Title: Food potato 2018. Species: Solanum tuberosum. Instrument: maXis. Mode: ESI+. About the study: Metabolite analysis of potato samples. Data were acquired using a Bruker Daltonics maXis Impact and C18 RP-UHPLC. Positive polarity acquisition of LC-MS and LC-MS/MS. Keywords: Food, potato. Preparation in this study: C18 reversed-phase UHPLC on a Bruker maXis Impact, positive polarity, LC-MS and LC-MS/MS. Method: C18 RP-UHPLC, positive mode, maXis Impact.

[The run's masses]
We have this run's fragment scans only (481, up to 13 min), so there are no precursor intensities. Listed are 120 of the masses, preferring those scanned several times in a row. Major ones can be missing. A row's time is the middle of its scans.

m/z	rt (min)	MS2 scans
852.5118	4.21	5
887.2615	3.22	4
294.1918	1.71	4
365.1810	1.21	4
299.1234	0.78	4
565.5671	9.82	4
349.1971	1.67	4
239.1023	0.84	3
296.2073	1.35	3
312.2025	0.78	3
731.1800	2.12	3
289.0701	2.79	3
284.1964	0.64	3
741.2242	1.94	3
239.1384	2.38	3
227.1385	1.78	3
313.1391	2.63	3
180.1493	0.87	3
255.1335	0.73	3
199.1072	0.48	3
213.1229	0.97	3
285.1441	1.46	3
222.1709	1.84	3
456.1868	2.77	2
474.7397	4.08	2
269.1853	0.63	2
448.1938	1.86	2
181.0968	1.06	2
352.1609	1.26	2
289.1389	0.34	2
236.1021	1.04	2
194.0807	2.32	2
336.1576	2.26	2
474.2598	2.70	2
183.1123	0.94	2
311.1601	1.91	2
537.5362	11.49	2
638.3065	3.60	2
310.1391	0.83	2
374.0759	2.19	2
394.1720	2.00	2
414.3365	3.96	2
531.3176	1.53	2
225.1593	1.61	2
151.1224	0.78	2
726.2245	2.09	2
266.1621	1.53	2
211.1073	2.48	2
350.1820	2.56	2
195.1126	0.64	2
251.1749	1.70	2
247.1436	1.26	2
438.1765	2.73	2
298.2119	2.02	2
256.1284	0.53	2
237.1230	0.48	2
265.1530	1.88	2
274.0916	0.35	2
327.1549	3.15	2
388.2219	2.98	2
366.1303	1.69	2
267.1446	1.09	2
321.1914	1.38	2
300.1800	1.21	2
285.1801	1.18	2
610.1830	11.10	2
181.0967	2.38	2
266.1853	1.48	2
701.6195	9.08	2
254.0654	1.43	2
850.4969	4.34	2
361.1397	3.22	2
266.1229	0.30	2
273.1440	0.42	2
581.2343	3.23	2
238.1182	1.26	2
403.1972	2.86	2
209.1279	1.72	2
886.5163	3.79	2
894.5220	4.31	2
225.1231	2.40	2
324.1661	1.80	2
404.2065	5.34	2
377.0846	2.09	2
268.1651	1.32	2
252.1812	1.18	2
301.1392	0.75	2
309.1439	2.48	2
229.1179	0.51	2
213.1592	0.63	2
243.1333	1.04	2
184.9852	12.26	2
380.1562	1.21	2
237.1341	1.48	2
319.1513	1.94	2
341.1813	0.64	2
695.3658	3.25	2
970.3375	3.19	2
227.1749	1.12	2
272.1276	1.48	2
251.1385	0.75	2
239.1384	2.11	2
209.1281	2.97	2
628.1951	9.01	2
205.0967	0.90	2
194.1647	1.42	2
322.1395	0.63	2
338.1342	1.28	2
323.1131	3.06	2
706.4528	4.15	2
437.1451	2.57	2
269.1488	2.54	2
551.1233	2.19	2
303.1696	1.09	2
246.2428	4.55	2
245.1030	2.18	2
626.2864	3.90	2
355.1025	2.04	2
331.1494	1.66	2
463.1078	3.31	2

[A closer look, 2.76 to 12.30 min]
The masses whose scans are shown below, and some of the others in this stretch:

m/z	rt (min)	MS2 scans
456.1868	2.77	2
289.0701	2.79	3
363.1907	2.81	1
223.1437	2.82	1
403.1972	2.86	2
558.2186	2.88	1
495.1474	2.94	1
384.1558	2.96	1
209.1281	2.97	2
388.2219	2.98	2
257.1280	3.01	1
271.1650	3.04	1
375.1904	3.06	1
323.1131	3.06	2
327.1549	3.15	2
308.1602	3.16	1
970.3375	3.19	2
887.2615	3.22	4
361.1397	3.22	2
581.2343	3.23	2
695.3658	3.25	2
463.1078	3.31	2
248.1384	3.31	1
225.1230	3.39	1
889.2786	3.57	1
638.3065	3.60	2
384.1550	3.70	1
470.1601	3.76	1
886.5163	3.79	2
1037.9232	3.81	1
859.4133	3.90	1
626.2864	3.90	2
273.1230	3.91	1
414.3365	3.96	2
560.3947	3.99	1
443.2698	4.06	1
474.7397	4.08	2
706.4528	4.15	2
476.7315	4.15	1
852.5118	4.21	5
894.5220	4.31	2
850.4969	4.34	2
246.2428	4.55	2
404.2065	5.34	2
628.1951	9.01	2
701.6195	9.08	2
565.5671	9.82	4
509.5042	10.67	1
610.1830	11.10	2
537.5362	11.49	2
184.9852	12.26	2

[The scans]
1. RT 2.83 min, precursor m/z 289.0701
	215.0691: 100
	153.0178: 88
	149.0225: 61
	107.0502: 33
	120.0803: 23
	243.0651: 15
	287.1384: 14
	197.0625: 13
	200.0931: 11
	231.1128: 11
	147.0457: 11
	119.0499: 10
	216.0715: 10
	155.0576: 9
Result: Neutral losses: CH2O2 to 243.0651, C2H2O3 to 215.0691. No formula scored well. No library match.

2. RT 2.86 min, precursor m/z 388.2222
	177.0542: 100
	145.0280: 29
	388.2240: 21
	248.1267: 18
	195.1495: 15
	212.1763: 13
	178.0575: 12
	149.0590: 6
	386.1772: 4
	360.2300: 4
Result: Ion C21H30N3O4+, likely [M+H]+ of C21H29N3O4; structure open. Confidence 0.74.
Fragment ions: 388.2240 C21H30N3O4+ (precursor) | 248.1267 C14H18NO3+ | 195.1495 C11H19N2O+ | 177.0542 C10H9O3+ | 149.0590 C9H9O2+ | 145.0280 C9H5O2+

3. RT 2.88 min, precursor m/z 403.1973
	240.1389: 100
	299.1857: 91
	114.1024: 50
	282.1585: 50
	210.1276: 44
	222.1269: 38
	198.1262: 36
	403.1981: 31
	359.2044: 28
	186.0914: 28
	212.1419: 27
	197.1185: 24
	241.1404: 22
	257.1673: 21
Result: Formula candidates: C20H27N4O5+, score 0.27. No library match.

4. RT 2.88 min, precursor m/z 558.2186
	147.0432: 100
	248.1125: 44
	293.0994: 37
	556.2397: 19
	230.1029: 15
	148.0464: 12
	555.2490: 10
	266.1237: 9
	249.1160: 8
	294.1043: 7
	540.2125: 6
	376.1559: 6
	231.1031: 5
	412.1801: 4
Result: Ion C25H36NO13+, likely [M+H]+ of C25H35NO13; structure open. Confidence 0.89.
Fragment ions: 412.1801 C16H30NO11+ | 293.0994 C15H17O6+ | 266.1237 C10H20NO7+ | 248.1125 C10H18NO6+ | 230.1029 C10H16NO5+ | 147.0432 C9H7O2+

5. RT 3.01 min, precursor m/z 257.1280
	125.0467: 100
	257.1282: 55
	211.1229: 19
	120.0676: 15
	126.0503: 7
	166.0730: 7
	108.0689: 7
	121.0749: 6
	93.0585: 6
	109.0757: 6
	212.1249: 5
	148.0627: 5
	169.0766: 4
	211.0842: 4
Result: The ion is C15H17N2O2+. Confidence 0.95.
Fragment ions: 257.1282 C15H17N2O2+ (precursor) | 211.1229 C14H15N2+ loss of CH2O2 | 169.0766 C11H9N2+ loss of C4H8O2 | 125.0467 C6H7NO2+• | 121.0749 C7H9N2+ | 120.0676 C7H8N2+• | 109.0757 C6H9N2+

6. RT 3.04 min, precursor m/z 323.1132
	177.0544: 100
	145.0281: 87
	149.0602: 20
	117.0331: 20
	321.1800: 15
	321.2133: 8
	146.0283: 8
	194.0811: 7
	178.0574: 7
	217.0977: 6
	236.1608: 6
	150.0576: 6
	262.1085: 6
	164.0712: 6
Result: Ion C16H19O7+, likely [M+H]+ of C16H18O7; structure open. A better scan would help confirm this. Confidence 0.74.
Fragment ions: 177.0544 C10H9O3+ | 149.0602 C9H9O2+ | 145.0281 C9H5O2+ | 117.0331 C8H5O+

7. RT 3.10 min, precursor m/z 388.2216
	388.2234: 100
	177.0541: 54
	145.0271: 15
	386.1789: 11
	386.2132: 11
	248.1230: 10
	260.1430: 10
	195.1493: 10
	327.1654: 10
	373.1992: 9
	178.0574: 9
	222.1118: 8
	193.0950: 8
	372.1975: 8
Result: No formula scored well. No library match.

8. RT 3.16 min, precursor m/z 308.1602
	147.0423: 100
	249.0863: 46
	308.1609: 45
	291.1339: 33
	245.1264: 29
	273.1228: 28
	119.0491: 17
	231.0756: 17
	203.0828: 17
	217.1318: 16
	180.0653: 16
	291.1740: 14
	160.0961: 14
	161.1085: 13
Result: Tentative composition C15H22N3O4+. Confidence 0.89.
Fragment ions: 308.1609 C15H22N3O4+ (precursor) | 291.1339 C15H19N2O4+ loss of NH3 | 273.1228 C15H17N2O3+ loss of H2O + NH3 | 249.0863 C12H13N2O4+ loss of C3H9N | 245.1264 C14H17N2O2+ loss of CH5NO2 | 231.0756 C12H11N2O3+ | 217.1318 C13H17N2O+ loss of C2H5NO3 | 180.0653 C9H10NO3+ | 160.0961 C7H14NO3+ | 147.0423 C7H5N3O+• | 119.0491 C8H7O+

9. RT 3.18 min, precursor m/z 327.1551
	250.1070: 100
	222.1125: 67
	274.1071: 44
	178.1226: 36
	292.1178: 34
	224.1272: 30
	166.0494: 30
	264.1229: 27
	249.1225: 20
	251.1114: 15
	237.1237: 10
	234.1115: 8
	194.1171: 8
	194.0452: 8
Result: Ion C15H23N2O6+, likely [M+H]+ of C15H22N2O6; structure open. Confidence 0.75.
Fragment ions: 292.1178 C15H18NO5+ loss of H2O + NH3 | 274.1071 C15H16NO4+ loss of 2 H2O + NH3 | 264.1229 C14H18NO4+ loss of CH5NO2 | 250.1070 C13H16NO4+ loss of C2H7NO2 | 249.1225 C13H17N2O3+ loss of C2H6O3 | 237.1237 C12H17N2O3+ loss of C3H6O3 | 234.1115 C13H16NO3+ loss of C2H7NO3 | 224.1272 C12H18NO3+ | 222.1125 C12H16NO3+ | 194.1171 C11H16NO2+ | 194.0452 C9H8NO4+ | 178.1226 C11H16NO+ | 166.0494 C8H8NO3+

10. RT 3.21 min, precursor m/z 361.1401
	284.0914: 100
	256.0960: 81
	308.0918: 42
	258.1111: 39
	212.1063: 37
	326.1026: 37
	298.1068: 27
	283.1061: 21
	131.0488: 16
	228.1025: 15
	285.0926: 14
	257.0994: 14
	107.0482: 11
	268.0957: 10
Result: Ion C18H21N2O6+, likely [M+H]+ of C18H20N2O6; structure open. A better scan would help confirm this. Confidence 0.80.
Fragment ions: 326.1026 C18H16NO5+ loss of H2O + NH3 | 308.0918 C18H14NO4+ loss of 2 H2O + NH3 | 298.1068 C17H16NO4+ loss of CH5NO2 | 284.0914 C16H14NO4+ loss of C2H7NO2 | 283.1061 C16H15N2O3+ loss of C2H6O3 | 268.0957 C16H14NO3+ loss of C2H7NO3 | 258.1111 C15H16NO3+ | 256.0960 C15H14NO3+ | 228.1025 C14H14NO2+ | 212.1063 C14H14NO+ | 131.0488 C9H7O+ | 107.0482 C7H7O+

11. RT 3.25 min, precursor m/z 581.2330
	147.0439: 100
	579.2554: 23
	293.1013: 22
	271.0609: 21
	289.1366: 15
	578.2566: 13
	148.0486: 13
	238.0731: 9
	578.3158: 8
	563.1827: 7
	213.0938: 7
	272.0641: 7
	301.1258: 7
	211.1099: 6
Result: No formula scored well. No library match.

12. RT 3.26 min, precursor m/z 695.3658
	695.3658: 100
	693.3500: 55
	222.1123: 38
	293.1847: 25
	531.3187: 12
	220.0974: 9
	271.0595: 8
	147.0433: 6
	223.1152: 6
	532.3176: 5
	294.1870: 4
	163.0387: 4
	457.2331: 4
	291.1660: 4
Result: Ion C37H51N4O9+, likely [M+H]+ of C37H50N4O9; structure open. Confidence 0.91.
Structure candidates for C37H50N4O9 [M+H]+, most likely first: O=C(CCc1ccc(O)c(O)c1)NCCCNCCCCN(CCCNC(=O)CCc1ccc(O)c(O)c1)C(=O)CCc1ccc(O)c(O)c1 (in silico) (18%) | NCCCN(CCCCN(CCCNC(=O)CCc1ccc(O)c(O)c1)C(=O)CCc1ccc(O)c(O)c1)C(=O)CCc1ccc(O)c(O)c1 (17%) | NCCCNCCCCNCCC(C(=O)CCc1ccc(O)c(O)c1)N(C(=O)CCc1ccc(O)c(O)c1)C(=O)CCc1ccc(O)c(O)c1 (5%) | not listed (60%)
Fragment ions: 695.3658 C37H51N4O9+ (precursor) | 532.3176 C32H42N3O4+ | 293.1847 C16H25N2O3+ | 291.1660 C11H23N4O5+ | 222.1123 C12H16NO3+ | 220.0974 C12H14NO3+ | 163.0387 C9H7O3+ | 147.0433 C9H7O2+

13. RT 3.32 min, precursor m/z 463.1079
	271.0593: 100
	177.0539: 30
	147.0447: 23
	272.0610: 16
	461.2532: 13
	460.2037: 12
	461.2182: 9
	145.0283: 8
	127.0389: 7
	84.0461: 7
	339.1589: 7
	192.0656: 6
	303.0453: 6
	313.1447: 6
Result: Tentative composition C24H25Cl2O5+. Confidence 0.57.
Fragment ions: 339.1589 C21H23O4+ | 313.1447 C19H21O4+ | 271.0593 C15H11O5+ | 177.0539 C10H9O3+ | 147.0447 C9H7O2+ | 145.0283 C9H5O2+ | 127.0389 C6H7O3+

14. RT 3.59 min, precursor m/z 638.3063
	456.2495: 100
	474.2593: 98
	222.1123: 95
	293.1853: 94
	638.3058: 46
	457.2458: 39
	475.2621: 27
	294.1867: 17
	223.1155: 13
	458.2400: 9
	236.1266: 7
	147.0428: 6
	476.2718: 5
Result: [M+H]+ of C34H43N3O9; best candidate, uncertain: O=C(CCc1ccc(O)c(O)c1)NCCCCN(CCCNC(=O)CCc1ccc(O)c(O)c1)C(=O)CCc1ccc(O)c(O)c1. Confidence 0.59.
Structure candidates for C34H43N3O9 [M+H]+, most likely first: O=C(CCc1ccc(O)c(O)c1)NCCCCN(CCCNC(=O)CCc1ccc(O)c(O)c1)C(=O)CCc1ccc(O)c(O)c1 (59%) | not listed (41%)
Fragment ions: 638.3058 C34H44N3O9+ (precursor) | 474.2593 C25H36N3O6+ | 457.2458 C29H33N2O3+ | 293.1853 C16H25N2O3+ | 236.1266 C13H18NO3+ | 222.1123 C12H16NO3+ | 147.0428 C9H7O2+

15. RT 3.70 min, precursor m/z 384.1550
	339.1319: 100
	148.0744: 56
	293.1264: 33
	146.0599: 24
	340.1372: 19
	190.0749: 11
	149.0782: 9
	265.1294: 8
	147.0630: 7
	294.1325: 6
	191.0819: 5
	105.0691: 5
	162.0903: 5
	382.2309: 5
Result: Ion C20H22N3O5+, likely [M+H]+ of C20H21N3O5; structure open. Confidence 0.75.
Fragment ions: 339.1319 C19H19N2O4+ loss of CH3NO | 293.1264 C18H17N2O2+ loss of C2H5NO3 | 191.0819 C10H11N2O2+ | 162.0903 C10H12NO+ | 148.0744 C9H10NO+ | 146.0599 C9H8NO+ | 105.0691 C8H9+

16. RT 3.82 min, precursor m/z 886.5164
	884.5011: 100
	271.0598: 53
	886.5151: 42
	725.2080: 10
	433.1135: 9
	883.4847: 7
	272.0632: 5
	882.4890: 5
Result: Tentative composition C45H76NO16+. The call may need more than this one scan.

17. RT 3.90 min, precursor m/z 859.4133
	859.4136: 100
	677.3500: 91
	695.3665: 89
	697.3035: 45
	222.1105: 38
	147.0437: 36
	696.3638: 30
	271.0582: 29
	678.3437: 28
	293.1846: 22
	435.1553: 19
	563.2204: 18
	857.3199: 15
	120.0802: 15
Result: Tentative composition C49H60N2NaO10+. Confidence 0.60.
Fragment ions: 859.4136 C49H60N2NaO10+ (precursor) | 678.3437 C42H48NO7+ | 147.0437 C9H7O2+ | 120.0802 C8H10N+

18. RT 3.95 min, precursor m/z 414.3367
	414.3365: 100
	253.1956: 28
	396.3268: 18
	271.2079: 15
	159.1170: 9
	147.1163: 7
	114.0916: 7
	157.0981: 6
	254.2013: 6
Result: [M+H]+ of C27H43NO2; best candidate, uncertain: Solasodine, CC1CCC2(NC1)OC1CC3C4CC=C5CC(O)CCC5(C)C4CCC3(C)C1C2C. Confidence 0.70.
Structure candidates for C27H43NO2 [M+H]+, most likely first: Solasodine, CC1CCC2(NC1)OC1CC3C4CC=C5CC(O)CCC5(C)C4CCC3(C)C1C2C (70%) | CC1=C(CCC(C)CN)OC2CC3C4CC=C5CC(O)CCC5(C)C4CCC3(C)C12 (5%) | CC1CCC2(NC1)OC1CC3C4CC=C5CC(O)CCC5(C)C4CCC3C1(C)C2C (3%) | CC1CCC2(NC1)OC1CC3C4CCC5CCC=C(O)C5(C)C4CCC3(C)C1C2C (3%) | not listed (19%)
Fragment ions: 414.3365 C27H44NO2+ (precursor) | 396.3268 C27H42NO+ loss of H2O | 253.1956 C19H25+ | 159.1170 C12H15+ | 147.1163 C11H15+ | 114.0916 C6H12NO+

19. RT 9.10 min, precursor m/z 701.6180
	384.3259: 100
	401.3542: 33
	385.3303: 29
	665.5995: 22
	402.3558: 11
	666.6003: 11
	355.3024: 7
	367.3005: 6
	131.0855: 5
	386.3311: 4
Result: Tentative composition C44H81N2O4+. Confidence 0.67.
Structure candidates for C44H80N2O4 [M+H]+, most likely first: CCCCCCC(O)CCCCCCCCCCC(=O)NCc1cccc(CNC(=O)CCCCCCCCCCC(O)CCCCCC)c1 (28%) | CCCCCCC(O)CCCCCCCCCCC(=O)NCc1ccc(CNC(=O)CCCCCCCCCCC(O)CCCCCC)cc1 (17%) | CCCCCCCC(O)CCCCCCCCCC(=O)NCc1cccc(CNC(=O)CCCCCCCCCC(O)CCCCCCC)c1 (3%) | not listed (52%)
Fragment ions: 666.6003 C44H78N2O2+• | 665.5995 C44H77N2O2+ loss of 2 H2O | 401.3542 C26H45N2O+ | 384.3259 C26H42NO+ | 367.3005 C26H39O+ | 131.0855 C10H11+

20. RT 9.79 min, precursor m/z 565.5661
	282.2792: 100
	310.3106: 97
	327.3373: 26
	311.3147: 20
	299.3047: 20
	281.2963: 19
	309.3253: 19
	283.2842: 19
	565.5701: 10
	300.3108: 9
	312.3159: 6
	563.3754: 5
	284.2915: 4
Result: [M+H]+ of C36H72N2O2; probably N-[2-(hexadecanoylamino)ethyl]octadecanamide, CCCCCCCCCCCCCCCCCC(=O)NCCNC(=O)CCCCCCCCCCCCCCC or a near isomer. Confidence 0.73. Class: Fatty Acyls.
Fragment ions: 565.5701 C36H73N2O2+ (precursor) | 327.3373 C20H43N2O+ | 310.3106 C20H40NO+ | 309.3253 C20H41N2+ | 299.3047 C18H39N2O+ | 282.2792 C18H36NO+ | 281.2963 C18H37N2+

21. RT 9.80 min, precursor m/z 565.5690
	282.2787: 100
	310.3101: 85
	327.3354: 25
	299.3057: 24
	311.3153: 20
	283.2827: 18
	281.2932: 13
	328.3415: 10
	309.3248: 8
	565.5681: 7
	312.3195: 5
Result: [M+H]+ of C36H72N2O2; probably N-[2-(hexadecanoylamino)ethyl]octadecanamide, CCCCCCCCCCCCCCCCCC(=O)NCCNC(=O)CCCCCCCCCCCCCCC or a near isomer. Confidence 0.73. Class: Fatty Acyls.
Fragment ions: 565.5681 C36H73N2O2+ (precursor) | 327.3354 C20H43N2O+ | 310.3101 C20H40NO+ | 309.3248 C20H41N2+ | 299.3057 C18H39N2O+ | 282.2787 C18H36NO+ | 281.2932 C18H37N2+

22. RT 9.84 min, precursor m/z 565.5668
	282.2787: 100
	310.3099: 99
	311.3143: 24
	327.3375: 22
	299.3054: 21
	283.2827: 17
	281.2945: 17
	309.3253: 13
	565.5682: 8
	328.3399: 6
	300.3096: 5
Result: [M+H]+ of C36H72N2O2; probably N-[2-(hexadecanoylamino)ethyl]octadecanamide, CCCCCCCCCCCCCCCCCC(=O)NCCNC(=O)CCCCCCCCCCCCCCC or a near isomer. Confidence 0.73.
Fragment ions: 565.5682 C36H73N2O2+ (precursor) | 327.3375 C20H43N2O+ | 310.3099 C20H40NO+ | 309.3253 C20H41N2+ | 299.3054 C18H39N2O+ | 282.2787 C18H36NO+ | 281.2945 C18H37N2+

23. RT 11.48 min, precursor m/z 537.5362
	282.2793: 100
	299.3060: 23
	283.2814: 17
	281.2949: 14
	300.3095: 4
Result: Tentatively N-[2-(hexadecanoylamino)ethyl]hexadecanamide, CCCCCCCCCCCCCCCC(=O)NCCNC(=O)CCCCCCCCCCCCCCC or a related isomer (C34H68N2O2, [M+H]+). Confidence 0.68. Class: Fatty Acyls.
Fragment ions: 299.3060 C18H39N2O+ | 282.2793 C18H36NO+ | 281.2949 C18H37N2+

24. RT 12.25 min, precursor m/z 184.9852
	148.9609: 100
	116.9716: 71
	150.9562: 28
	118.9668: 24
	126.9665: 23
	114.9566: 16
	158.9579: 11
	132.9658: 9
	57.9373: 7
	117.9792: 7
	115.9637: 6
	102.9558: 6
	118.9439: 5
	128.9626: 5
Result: Likely inorganic or metal-containing ion. Confidence 0.80.

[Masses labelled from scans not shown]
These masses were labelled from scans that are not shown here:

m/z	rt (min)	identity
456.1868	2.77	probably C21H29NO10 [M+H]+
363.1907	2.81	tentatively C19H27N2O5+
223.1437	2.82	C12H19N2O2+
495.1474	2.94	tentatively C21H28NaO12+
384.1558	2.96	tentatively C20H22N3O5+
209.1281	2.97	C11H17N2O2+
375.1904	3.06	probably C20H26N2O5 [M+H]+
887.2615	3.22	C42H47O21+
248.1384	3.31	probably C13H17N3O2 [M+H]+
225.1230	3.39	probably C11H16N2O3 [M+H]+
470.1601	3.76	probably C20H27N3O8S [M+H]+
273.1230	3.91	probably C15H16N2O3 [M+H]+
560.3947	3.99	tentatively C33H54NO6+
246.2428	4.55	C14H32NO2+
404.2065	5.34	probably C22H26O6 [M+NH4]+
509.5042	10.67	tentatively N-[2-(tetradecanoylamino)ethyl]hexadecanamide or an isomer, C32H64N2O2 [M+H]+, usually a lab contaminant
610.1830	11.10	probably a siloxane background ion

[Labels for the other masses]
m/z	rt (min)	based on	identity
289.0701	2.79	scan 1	not assigned
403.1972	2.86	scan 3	not assigned
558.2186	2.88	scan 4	probably C25H35NO13 [M+H]+
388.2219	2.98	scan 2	probably C21H29N3O4 [M+H]+
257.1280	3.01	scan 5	C15H17N2O2+
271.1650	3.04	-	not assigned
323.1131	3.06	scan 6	probably C16H18O7 [M+H]+
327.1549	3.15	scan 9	probably C15H22N2O6 [M+H]+
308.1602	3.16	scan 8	tentatively C15H22N3O4+
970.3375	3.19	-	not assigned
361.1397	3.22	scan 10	probably C18H20N2O6 [M+H]+
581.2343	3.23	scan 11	not assigned
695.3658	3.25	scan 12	probably C37H50N4O9 [M+H]+
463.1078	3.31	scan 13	tentatively C24H25Cl2O5+
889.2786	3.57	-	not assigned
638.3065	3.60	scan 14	tentatively O=C(CCc1ccc(O)c(O)c1)NCCCCN(CCCNC(=O)CCc1ccc(O)c(O)c1)C(=O)CCc1ccc(O)c(O)c1, C34H43N3O9 [M+H]+
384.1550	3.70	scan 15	probably C20H21N3O5 [M+H]+
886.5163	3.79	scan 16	tentatively C45H76NO16+
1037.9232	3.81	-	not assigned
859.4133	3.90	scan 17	tentatively C49H60N2NaO10+
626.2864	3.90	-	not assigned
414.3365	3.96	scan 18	tentatively Solasodine, C27H43NO2 [M+H]+
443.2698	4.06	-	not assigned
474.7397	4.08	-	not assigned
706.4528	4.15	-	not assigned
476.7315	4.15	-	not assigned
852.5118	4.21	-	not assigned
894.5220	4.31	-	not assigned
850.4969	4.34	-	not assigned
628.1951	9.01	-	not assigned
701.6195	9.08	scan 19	tentatively C44H81N2O4+
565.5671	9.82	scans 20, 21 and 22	likely N-[2-(hexadecanoylamino)ethyl]octadecanamide or an isomer, C36H72N2O2 [M+H]+, usually a lab contaminant
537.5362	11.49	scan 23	tentatively N-[2-(hexadecanoylamino)ethyl]hexadecanamide or an isomer, C34H68N2O2 [M+H]+, usually a lab contaminant
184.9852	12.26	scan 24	probably an inorganic or metal-containing ion